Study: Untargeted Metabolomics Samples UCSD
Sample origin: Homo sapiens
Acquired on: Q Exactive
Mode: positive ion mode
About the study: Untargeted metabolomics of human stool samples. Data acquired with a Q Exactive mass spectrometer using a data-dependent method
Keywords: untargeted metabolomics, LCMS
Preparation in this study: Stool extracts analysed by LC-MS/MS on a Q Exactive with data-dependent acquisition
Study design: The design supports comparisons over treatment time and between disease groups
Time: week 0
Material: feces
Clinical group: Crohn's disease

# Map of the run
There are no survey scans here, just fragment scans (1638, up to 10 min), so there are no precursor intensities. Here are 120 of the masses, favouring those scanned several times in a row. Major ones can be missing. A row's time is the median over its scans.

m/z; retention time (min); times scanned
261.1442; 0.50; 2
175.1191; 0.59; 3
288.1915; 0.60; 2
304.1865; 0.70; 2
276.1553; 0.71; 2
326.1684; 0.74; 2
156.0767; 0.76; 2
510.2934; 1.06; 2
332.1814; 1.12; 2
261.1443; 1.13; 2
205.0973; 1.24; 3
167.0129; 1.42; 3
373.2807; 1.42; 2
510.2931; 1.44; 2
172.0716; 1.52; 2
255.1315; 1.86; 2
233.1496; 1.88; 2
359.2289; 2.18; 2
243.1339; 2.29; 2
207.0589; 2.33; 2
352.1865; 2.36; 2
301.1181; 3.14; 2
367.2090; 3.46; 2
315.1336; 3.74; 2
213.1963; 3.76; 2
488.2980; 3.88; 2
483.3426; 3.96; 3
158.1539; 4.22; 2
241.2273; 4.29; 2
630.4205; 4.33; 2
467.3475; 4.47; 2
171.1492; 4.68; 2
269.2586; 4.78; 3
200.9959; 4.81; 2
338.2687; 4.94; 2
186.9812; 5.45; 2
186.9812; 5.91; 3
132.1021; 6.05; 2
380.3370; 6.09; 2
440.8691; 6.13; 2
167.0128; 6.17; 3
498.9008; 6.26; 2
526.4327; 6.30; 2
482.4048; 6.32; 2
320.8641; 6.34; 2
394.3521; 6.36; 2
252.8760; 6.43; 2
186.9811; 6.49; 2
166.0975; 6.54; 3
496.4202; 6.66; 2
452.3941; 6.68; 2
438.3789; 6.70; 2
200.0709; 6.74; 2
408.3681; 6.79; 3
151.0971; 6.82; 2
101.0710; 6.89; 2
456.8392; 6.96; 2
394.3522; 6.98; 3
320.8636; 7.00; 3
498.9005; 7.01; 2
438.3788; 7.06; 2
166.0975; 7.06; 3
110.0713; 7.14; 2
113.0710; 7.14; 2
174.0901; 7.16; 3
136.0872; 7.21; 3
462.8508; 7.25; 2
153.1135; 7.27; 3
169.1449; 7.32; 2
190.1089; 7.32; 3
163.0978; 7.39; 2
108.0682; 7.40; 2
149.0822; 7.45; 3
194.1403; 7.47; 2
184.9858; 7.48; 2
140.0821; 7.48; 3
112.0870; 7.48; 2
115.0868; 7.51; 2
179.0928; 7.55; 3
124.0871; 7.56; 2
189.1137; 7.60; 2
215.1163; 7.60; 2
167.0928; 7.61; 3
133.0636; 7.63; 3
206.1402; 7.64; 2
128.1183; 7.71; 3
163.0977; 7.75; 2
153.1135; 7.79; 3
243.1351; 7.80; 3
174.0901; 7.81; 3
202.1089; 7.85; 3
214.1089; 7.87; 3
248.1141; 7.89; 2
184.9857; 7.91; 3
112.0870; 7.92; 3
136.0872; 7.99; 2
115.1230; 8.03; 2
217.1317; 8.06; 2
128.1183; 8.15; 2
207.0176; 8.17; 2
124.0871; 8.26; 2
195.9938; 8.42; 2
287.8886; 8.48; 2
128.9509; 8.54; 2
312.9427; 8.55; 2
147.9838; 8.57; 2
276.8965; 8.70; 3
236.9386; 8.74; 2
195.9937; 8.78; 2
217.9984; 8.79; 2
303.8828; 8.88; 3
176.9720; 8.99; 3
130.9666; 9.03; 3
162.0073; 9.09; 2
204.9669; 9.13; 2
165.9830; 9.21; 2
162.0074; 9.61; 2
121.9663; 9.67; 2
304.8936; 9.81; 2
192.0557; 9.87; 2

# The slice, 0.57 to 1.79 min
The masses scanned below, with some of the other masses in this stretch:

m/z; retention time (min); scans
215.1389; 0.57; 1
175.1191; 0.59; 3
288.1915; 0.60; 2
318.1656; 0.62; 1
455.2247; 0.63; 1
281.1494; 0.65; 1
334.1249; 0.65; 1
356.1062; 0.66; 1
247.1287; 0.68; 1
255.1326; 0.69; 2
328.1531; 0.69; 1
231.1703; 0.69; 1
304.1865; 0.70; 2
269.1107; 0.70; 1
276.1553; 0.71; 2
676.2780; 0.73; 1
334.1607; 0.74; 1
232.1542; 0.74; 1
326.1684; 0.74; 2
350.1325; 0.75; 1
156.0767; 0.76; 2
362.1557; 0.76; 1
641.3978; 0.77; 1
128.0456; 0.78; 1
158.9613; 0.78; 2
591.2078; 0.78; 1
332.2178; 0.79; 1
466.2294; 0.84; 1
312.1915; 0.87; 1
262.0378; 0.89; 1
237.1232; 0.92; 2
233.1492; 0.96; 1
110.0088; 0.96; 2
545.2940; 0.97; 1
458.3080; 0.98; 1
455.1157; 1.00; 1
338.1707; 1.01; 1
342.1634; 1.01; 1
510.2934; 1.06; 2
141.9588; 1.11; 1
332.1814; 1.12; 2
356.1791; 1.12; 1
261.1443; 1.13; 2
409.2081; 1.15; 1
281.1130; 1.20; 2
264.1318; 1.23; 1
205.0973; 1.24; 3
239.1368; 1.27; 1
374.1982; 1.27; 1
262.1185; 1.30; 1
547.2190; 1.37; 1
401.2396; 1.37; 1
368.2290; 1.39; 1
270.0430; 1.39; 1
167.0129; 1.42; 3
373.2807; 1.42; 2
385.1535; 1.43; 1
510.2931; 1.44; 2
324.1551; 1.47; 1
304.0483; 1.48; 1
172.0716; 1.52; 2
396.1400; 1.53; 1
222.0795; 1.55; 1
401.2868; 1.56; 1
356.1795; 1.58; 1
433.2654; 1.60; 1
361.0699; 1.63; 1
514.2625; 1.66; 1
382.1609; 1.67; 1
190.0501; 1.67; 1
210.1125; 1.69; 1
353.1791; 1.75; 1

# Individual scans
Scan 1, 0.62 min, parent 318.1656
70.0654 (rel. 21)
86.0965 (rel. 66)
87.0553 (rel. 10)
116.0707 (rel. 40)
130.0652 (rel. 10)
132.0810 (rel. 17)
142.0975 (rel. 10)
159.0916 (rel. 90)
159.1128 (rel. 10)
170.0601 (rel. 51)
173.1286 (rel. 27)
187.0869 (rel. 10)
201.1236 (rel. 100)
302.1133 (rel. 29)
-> Ion C13H24N3O6+, likely [M+H]+ of C13H23N3O6; structure open. A better scan would help confirm this. Estimated probability 0.90.
Possible structures for C13H23N3O6 [M+H]+ (probability): Asp-Ile-Ala, CCC(C)C(NC(=O)C(N)CC(=O)O)C(=O)NC(C)C(=O)O (0.15) | Leu-Asp-Ala, CC(C)CC(N)C(=O)NC(CC(=O)O)C(=O)NC(C)C(=O)O (0.08) | Asp-Leu-Ala, CC(C)CC(NC(=O)C(N)CC(=O)O)C(=O)NC(C)C(=O)O (0.07) | Ile-Asp-Ala, CCC(C)C(N)C(=O)NC(CC(=O)O)C(=O)NC(C)C(=O)O (0.04) | something else (0.66)

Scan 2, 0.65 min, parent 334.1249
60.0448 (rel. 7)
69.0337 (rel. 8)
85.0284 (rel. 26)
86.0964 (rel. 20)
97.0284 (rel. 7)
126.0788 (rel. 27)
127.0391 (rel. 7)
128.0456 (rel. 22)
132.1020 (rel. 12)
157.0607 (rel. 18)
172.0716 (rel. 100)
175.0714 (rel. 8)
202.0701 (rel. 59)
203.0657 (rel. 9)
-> Neutral losses: C6H10O5 to 172.0716. Low-mass fragments fit 172.0716 C6H10N3O3+, 157.0607 C6H9N2O3+, 132.1020 C6H14NO2+, 86.0964 C5H12N+, 85.0284 C4H5O2+.

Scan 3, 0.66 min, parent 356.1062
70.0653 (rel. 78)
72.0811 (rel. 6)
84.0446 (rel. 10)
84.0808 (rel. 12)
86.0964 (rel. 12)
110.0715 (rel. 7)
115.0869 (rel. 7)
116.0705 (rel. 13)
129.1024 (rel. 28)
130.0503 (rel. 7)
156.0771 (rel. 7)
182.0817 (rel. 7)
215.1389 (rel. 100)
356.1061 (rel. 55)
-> Low-mass fragments fit 129.1024 C6H13N2O+, 116.0705 C5H10NO2+, 86.0964 C5H12N+, 84.0808 C5H10N+, 70.0653 C4H8N+.

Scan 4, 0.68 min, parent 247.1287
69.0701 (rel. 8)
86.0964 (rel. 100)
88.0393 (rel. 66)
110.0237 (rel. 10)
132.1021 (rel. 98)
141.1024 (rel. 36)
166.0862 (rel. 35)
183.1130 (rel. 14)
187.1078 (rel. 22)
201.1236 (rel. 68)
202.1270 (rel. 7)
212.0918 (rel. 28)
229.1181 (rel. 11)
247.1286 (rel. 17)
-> Neutral losses: H2O + NH3 to 212.0918, CH2O2 to 201.1236, C2H4O2 to 187.1078, CH2O2 + H2O to 183.1130. Ion C10H19N2O5+, likely [M+H]+ of C10H18N2O5; structure open. Estimated probability 0.98.

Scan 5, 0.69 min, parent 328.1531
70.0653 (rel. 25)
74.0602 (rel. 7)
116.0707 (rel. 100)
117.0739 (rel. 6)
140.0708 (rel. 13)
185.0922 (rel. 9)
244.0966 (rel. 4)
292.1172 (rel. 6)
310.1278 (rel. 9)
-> Low-mass fragments fit 140.0708 C7H10NO2+, 116.0707 C5H10NO2+, 74.0602 C3H8NO+, 70.0653 C4H8N+. Formula candidates: C11H26N3O6S+ 0.14.

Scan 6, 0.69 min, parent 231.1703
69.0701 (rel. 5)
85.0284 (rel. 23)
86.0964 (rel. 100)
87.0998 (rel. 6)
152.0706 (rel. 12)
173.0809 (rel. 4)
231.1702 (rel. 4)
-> Ion C11H23N2O3+, likely [M+H]+ of C11H22N2O3; structure open. Estimated probability 0.94. Class: Carboxylic acids and derivatives.
Possible structures for C11H22N2O3 [M+H]+ (probability): H-Ile-Val-OH, CCC(C)C(N)C(=O)NC(C(=O)O)C(C)C (0.11) | Leucylvaline, CC(C)CC(N)C(=O)NC(C(=O)O)C(C)C (0.05) | something else (0.84)

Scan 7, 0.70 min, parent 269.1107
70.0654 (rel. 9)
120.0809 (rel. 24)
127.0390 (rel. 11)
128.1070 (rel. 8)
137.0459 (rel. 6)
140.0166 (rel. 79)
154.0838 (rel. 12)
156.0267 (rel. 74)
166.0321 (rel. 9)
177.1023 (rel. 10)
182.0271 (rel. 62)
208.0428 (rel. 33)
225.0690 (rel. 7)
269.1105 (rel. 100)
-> Appears at about the same time as scan 4, and together they fit one molecule, C10H18N2O5, as [M+H]+ there and [M+Na]+ here. So this ion is probably C10H18N2NaO5+.

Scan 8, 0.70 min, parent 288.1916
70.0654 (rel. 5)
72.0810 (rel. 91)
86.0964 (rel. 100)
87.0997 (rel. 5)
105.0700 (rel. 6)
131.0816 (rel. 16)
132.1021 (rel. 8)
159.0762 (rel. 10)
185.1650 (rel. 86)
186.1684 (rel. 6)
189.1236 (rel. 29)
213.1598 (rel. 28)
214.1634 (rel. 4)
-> Neutral losses: C2H5NO2 to 213.1598. Assigned product ions: 213.1598 C11H21N2O2+, 189.1236 C8H17N2O3+, 185.1650 C10H21N2O+, 131.0816 C5H11N2O2+, 86.0964 C5H12N+, 72.0810 C4H10N+. [M+H]+ of C13H25N3O4; a weak lead is Ile-Val-Gly, CCC(C)C(N)C(=O)NC(C(=O)NCC(=O)O)C(C)C or something close to it. Estimated probability 0.51.
Possible structures for C13H25N3O4 [M+H]+ (probability): Ile-Val-Gly, CCC(C)C(N)C(=O)NC(C(=O)NCC(=O)O)C(C)C (0.43) | Val-Ile-Gly, CCC(C)C(NC(=O)C(N)C(C)C)C(=O)NCC(=O)O (0.04) | something else (0.53)

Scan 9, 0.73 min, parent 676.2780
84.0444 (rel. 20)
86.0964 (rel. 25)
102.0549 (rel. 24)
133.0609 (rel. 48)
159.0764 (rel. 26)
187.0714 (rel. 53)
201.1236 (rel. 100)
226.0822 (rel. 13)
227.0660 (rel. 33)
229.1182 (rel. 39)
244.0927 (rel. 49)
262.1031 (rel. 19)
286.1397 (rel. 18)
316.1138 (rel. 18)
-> Composition C26H42N7O14+; not identified further. A better scan would help confirm this. Estimated probability 0.91.

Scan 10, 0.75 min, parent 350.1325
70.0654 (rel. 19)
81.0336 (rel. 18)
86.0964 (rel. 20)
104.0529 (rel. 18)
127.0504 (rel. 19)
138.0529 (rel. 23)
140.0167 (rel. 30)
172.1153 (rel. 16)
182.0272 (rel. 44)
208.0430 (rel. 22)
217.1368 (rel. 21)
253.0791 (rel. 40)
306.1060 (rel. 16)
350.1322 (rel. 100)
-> Low-mass fragments fit 127.0504 C5H7N2O2+, 86.0964 C5H12N+, 81.0336 C5H5O+, 70.0654 C4H8N+.

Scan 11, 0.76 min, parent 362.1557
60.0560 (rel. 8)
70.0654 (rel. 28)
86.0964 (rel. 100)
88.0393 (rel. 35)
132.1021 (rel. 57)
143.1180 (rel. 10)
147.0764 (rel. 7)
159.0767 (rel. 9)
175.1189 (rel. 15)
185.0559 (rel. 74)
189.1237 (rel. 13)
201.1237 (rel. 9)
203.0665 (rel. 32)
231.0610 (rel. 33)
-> Peaks explained: 231.0610 C8H11N2O6+, 203.0665 C7H11N2O5+, 185.0559 C7H9N2O4+, 132.1021 C6H14NO2+, 88.0393 C3H6NO2+, 86.0964 C5H12N+. Ion C14H24N3O8+, likely [M+H]+ of C14H23N3O8; structure open. Estimated probability 0.97. Class: Polypeptides.
Possible structures for C14H23N3O8 [M+H]+ (probability): Asp-Asp-Leu, CC(C)CC(NC(=O)C(CC(=O)O)NC(=O)C(N)CC(=O)O)C(=O)O (0.06) | Asp-Asp-Ile, CCC(C)C(NC(=O)C(CC(=O)O)NC(=O)C(N)CC(=O)O)C(=O)O (0.05) | something else (0.89)

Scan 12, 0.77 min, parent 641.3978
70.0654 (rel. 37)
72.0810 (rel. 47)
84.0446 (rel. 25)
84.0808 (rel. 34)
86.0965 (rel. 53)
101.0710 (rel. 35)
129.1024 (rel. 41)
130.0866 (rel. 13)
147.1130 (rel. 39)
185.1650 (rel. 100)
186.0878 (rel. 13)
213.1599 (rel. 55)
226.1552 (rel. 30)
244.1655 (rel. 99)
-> Low-mass fragments fit 147.1130 C6H15N2O2+, 129.1024 C6H13N2O+, 86.0965 C5H12N+, 72.0810 C4H10N+, 70.0654 C4H8N+.

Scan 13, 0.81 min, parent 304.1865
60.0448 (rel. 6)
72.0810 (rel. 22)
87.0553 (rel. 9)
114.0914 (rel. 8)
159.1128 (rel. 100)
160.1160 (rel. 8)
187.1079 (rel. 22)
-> Assigned product ions: 187.1079 C8H15N2O3+, 159.1128 C7H15N2O2+, 114.0914 C6H12NO+, 87.0553 C3H7N2O+, 72.0810 C4H10N+, 60.0448 C2H6NO+. [M+H]+ of C13H25N3O5; a weak lead is Ser-Val-Val, CC(C)C(NC(=O)C(NC(=O)C(N)CO)C(C)C)C(=O)O or something close to it. Estimated probability 0.66. Class: Polypeptides.

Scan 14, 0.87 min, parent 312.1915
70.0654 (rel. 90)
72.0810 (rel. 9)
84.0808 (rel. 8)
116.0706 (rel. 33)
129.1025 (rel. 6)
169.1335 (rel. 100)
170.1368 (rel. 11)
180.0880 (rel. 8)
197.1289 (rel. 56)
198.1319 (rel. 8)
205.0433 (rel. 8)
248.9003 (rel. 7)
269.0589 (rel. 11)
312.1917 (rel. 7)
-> Assigned product ions: 197.1289 C10H17N2O2+, 169.1335 C9H17N2O+, 70.0654 C4H8N+. [M+H]+ of C15H25N3O4; a weak lead is Pro-Val-Pro, CC(C)C(NC(=O)C1CCCN1)C(=O)N1CCCC1C(=O)O or something close to it. Estimated probability 0.59.

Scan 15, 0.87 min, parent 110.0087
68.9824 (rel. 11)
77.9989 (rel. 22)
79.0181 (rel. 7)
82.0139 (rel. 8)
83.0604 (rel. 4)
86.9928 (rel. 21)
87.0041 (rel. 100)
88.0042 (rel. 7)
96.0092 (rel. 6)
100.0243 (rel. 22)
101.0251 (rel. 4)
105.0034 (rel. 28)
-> Likely magnesium adduct ion: MgC3H4NO2+. Estimated probability 0.94.

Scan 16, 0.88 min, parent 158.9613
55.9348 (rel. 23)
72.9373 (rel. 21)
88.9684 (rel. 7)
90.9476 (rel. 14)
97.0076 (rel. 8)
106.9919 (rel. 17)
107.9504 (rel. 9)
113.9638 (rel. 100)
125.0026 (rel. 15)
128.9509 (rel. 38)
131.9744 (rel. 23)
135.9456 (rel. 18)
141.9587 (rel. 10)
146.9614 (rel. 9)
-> Reads as inorganic or metal-containing ion. Estimated probability 0.80.

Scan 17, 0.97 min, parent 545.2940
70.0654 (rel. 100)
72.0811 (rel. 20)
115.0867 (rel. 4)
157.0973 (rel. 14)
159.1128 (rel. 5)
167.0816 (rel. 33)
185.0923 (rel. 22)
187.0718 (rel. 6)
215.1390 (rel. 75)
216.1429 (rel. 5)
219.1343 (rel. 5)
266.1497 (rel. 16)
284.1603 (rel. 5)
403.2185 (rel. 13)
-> Fragments: 215.1390 C10H19N2O3+, 70.0654 C4H8N+. Ion C23H41N6O9+, likely [M+H]+ of C23H40N6O9; structure open. Estimated probability 0.76.

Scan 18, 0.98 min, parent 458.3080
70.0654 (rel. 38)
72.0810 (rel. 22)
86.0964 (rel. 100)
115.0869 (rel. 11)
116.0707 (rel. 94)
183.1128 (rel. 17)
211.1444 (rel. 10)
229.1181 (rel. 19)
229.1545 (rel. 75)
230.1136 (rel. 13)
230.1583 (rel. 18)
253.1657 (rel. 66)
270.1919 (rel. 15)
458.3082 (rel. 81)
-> Low-mass fragments fit 116.0707 C5H10NO2+, 115.0869 C5H11N2O+, 86.0964 C5H12N+, 72.0810 C4H10N+, 70.0654 C4H8N+.

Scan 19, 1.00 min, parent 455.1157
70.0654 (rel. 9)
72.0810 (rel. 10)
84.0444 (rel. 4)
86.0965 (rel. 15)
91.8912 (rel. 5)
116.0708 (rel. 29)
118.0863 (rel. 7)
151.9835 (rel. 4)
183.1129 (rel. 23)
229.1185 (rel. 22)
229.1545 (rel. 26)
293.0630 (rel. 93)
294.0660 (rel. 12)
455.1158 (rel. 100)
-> Neutral losses: C6H10O5 to 293.0630. Low-mass fragments fit 118.0863 C5H12NO2+, 116.0708 C5H10NO2+, 86.0965 C5H12N+, 72.0810 C4H10N+, 70.0654 C4H8N+.

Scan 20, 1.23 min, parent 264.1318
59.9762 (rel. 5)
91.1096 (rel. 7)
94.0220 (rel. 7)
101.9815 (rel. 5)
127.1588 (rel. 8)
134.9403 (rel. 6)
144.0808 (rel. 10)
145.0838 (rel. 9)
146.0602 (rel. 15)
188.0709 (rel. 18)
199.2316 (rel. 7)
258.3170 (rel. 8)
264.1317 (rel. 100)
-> Ion formula probably C11H19N3NaO3+. Another ion of the same compound would help confirm this.

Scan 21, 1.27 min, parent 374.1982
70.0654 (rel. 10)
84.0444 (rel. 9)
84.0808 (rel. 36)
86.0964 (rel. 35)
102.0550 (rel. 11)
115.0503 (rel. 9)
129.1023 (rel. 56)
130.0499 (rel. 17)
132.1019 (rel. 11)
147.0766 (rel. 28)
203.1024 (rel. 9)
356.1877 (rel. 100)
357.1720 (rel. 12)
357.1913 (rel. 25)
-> Neutral losses: NH3 to 357.1720, H2O to 356.1877. Low-mass fragments fit 147.0766 C5H11N2O3+, 130.0499 C5H8NO3+, 129.1023 C6H13N2O+, 86.0964 C5H12N+, 84.0808 C5H10N+.

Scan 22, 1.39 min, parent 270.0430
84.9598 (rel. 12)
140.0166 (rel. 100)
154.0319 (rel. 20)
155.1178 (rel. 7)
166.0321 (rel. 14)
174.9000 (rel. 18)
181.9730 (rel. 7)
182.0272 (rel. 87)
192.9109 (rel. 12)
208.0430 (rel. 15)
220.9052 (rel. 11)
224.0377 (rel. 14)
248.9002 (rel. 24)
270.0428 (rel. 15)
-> Neutral losses: CH2O2 to 224.0377. Fragments: 182.0272 C8H8NO2S+, 154.0319 C7H8NOS+, 140.0166 C6H6NOS+. [M+H]+ of C11H11NO5S; best candidate, uncertain: 3-(5-acetamido-2-hydroxyphenyl)sulfanyl-2-oxopropanoic acid, CC(=O)Nc1ccc(O)c(SCC(=O)C(=O)O)c1. Estimated probability 0.53.
Possible structures for C11H11NO5S [M+H]+ (probability): 3-(5-acetamido-2-hydroxyphenyl)sulfanyl-2-oxopropanoic acid, CC(=O)Nc1ccc(O)c(SCC(=O)C(=O)O)c1 (0.53) | something else (0.47)

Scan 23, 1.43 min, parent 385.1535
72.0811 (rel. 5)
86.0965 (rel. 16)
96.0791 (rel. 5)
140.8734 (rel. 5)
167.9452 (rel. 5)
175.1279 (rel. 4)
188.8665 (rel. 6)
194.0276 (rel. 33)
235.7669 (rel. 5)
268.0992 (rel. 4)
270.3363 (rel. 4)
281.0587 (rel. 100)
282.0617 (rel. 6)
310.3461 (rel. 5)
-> Low-mass fragments fit 86.0965 C5H12N+, 72.0811 C4H10N+.

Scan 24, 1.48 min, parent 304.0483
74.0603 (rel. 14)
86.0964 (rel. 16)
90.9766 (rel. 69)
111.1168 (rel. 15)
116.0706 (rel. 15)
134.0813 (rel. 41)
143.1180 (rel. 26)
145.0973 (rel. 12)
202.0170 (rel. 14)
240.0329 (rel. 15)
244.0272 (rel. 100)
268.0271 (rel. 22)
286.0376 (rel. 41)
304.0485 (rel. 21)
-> Neutral losses: H2O to 286.0376, 2 H2O to 268.0271, C2H4O2 to 244.0272, CH2O2 + H2O to 240.0329. Ion C11H14NO7S+, likely [M+H]+ of C11H13NO7S; structure open. A better scan would help confirm this. Estimated probability 0.83.

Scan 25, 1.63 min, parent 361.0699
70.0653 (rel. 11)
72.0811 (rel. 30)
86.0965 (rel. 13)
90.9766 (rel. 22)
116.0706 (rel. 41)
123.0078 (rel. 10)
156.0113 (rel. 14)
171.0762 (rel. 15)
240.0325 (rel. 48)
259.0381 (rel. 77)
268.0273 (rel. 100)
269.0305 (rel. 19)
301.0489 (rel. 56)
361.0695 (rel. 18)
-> Neutral losses: C2H4O2 to 301.0489. Assigned product ions: 301.0489 C11H13N2O6S+, 268.0273 C11H10NO5S+, 259.0381 C9H11N2O5S+, 240.0325 C10H10NO4S+. Ion C13H17N2O8S+, likely [M+H]+ of C13H16N2O8S; structure open. Estimated probability 0.76.

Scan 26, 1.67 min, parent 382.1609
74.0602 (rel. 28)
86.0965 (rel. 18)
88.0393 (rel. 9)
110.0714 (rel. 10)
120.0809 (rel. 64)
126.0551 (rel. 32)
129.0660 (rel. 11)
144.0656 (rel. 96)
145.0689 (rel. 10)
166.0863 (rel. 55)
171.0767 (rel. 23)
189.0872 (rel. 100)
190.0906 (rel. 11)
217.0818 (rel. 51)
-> Likely Ser-Glu-Phe, NC(CO)C(=O)NC(CCC(=O)O)C(=O)NC(Cc1ccccc1)C(=O)O or a close isomer (C17H23N3O7, [M+H]+). Estimated probability 0.71.

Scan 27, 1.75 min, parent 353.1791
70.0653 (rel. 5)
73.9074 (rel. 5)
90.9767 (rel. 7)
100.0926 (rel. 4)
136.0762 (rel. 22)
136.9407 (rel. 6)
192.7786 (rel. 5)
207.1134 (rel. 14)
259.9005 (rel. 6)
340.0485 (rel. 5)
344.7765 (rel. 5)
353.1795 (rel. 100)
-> Low-mass fragments fit 136.0762 C8H10NO+, 70.0653 C4H8N+.

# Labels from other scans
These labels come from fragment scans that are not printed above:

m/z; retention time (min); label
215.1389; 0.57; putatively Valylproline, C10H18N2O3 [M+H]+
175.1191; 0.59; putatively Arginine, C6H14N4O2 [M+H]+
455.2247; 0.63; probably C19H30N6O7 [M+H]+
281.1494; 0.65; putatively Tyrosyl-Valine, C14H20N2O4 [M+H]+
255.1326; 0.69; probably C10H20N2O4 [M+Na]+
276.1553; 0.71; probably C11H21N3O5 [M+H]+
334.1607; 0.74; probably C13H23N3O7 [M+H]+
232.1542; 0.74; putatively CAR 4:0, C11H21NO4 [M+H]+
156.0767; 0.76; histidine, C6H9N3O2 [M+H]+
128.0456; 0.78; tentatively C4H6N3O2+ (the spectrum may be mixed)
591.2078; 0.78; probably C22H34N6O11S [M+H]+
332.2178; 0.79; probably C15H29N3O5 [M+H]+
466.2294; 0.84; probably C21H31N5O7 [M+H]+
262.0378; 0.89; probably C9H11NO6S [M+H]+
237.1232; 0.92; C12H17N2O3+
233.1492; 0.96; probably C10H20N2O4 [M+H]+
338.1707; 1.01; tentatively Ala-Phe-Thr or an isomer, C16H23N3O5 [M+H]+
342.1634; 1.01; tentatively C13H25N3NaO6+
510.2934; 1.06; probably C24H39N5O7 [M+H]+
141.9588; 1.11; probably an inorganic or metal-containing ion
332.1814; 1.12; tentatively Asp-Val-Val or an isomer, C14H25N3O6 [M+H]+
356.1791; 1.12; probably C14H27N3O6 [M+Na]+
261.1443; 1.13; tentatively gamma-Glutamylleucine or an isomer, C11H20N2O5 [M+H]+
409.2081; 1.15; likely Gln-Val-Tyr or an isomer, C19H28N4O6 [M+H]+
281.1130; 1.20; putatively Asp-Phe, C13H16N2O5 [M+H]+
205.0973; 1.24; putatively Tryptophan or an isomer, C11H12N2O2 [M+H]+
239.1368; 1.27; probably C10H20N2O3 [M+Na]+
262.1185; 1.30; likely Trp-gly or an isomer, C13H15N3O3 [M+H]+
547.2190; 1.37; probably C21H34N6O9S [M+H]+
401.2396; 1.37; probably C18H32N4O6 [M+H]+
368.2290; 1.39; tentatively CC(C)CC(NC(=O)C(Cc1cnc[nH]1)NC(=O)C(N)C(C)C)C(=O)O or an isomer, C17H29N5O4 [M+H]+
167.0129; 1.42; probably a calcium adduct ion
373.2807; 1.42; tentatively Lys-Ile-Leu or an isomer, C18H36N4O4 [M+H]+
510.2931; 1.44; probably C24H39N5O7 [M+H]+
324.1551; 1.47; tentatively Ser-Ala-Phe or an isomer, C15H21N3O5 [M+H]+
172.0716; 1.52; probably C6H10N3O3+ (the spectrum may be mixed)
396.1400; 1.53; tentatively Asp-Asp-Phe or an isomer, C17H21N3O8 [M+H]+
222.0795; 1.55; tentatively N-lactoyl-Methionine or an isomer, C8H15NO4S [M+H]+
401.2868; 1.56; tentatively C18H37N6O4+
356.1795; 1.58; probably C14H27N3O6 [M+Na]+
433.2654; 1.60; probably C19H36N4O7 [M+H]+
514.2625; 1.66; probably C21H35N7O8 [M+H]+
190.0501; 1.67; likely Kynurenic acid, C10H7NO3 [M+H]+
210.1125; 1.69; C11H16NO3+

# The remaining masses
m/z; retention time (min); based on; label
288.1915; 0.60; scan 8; tentatively Ile-Val-Gly or an isomer, C13H25N3O4 [M+H]+
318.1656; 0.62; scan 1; probably C13H23N3O6 [M+H]+
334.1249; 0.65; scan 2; not assigned
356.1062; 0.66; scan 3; not assigned
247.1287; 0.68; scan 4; probably C10H18N2O5 [M+H]+
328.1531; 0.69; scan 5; not assigned
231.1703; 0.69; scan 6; probably C11H22N2O3 [M+H]+
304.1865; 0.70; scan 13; tentatively Ser-Val-Val or an isomer, C13H25N3O5 [M+H]+
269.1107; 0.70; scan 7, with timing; probably [M+Na]+ of the molecule that gives 247.1287 (C10H18N2O5)
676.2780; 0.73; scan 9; probably C26H42N7O14+
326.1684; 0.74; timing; probably [M+Na]+ of the molecule that gives 304.1865 (tentatively Ser-Val-Val or an isomer)
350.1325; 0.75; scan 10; not assigned
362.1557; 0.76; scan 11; probably C14H23N3O8 [M+H]+
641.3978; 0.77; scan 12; not assigned
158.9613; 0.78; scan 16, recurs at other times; probably an inorganic or metal-containing ion (perhaps background, or a peak's tail)
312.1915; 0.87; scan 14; tentatively Pro-Val-Pro or an isomer, C15H25N3O4 [M+H]+
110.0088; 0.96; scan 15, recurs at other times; probably a magnesium adduct ion (perhaps background, or a peak's tail)
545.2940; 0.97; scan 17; probably C23H40N6O9 [M+H]+
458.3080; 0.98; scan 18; not assigned
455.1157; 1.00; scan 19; not assigned
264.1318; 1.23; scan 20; tentatively C11H19N3NaO3+
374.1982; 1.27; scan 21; not assigned
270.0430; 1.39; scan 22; tentatively 3-(5-acetamido-2-hydroxyphenyl)sulfanyl-2-oxopropanoic acid, C11H11NO5S [M+H]+
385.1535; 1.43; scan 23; not assigned
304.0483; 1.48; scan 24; probably C11H13NO7S [M+H]+
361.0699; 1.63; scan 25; probably C13H16N2O8S [M+H]+
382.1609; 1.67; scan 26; likely Ser-Glu-Phe or an isomer, C17H23N3O7 [M+H]+
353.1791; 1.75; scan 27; not assigned

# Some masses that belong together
- At 0.68 min, 2 masses probably come from one molecule, C10H18N2O5: 247.1287 [M+H]+ and 269.1107 [M+Na]+.
- At 0.70 min, 2 masses probably come from one molecule, tentatively Ser-Val-Val or an isomer (C13H25N3O5): 304.1865 [M+H]+ and 326.1684 [M+Na]+.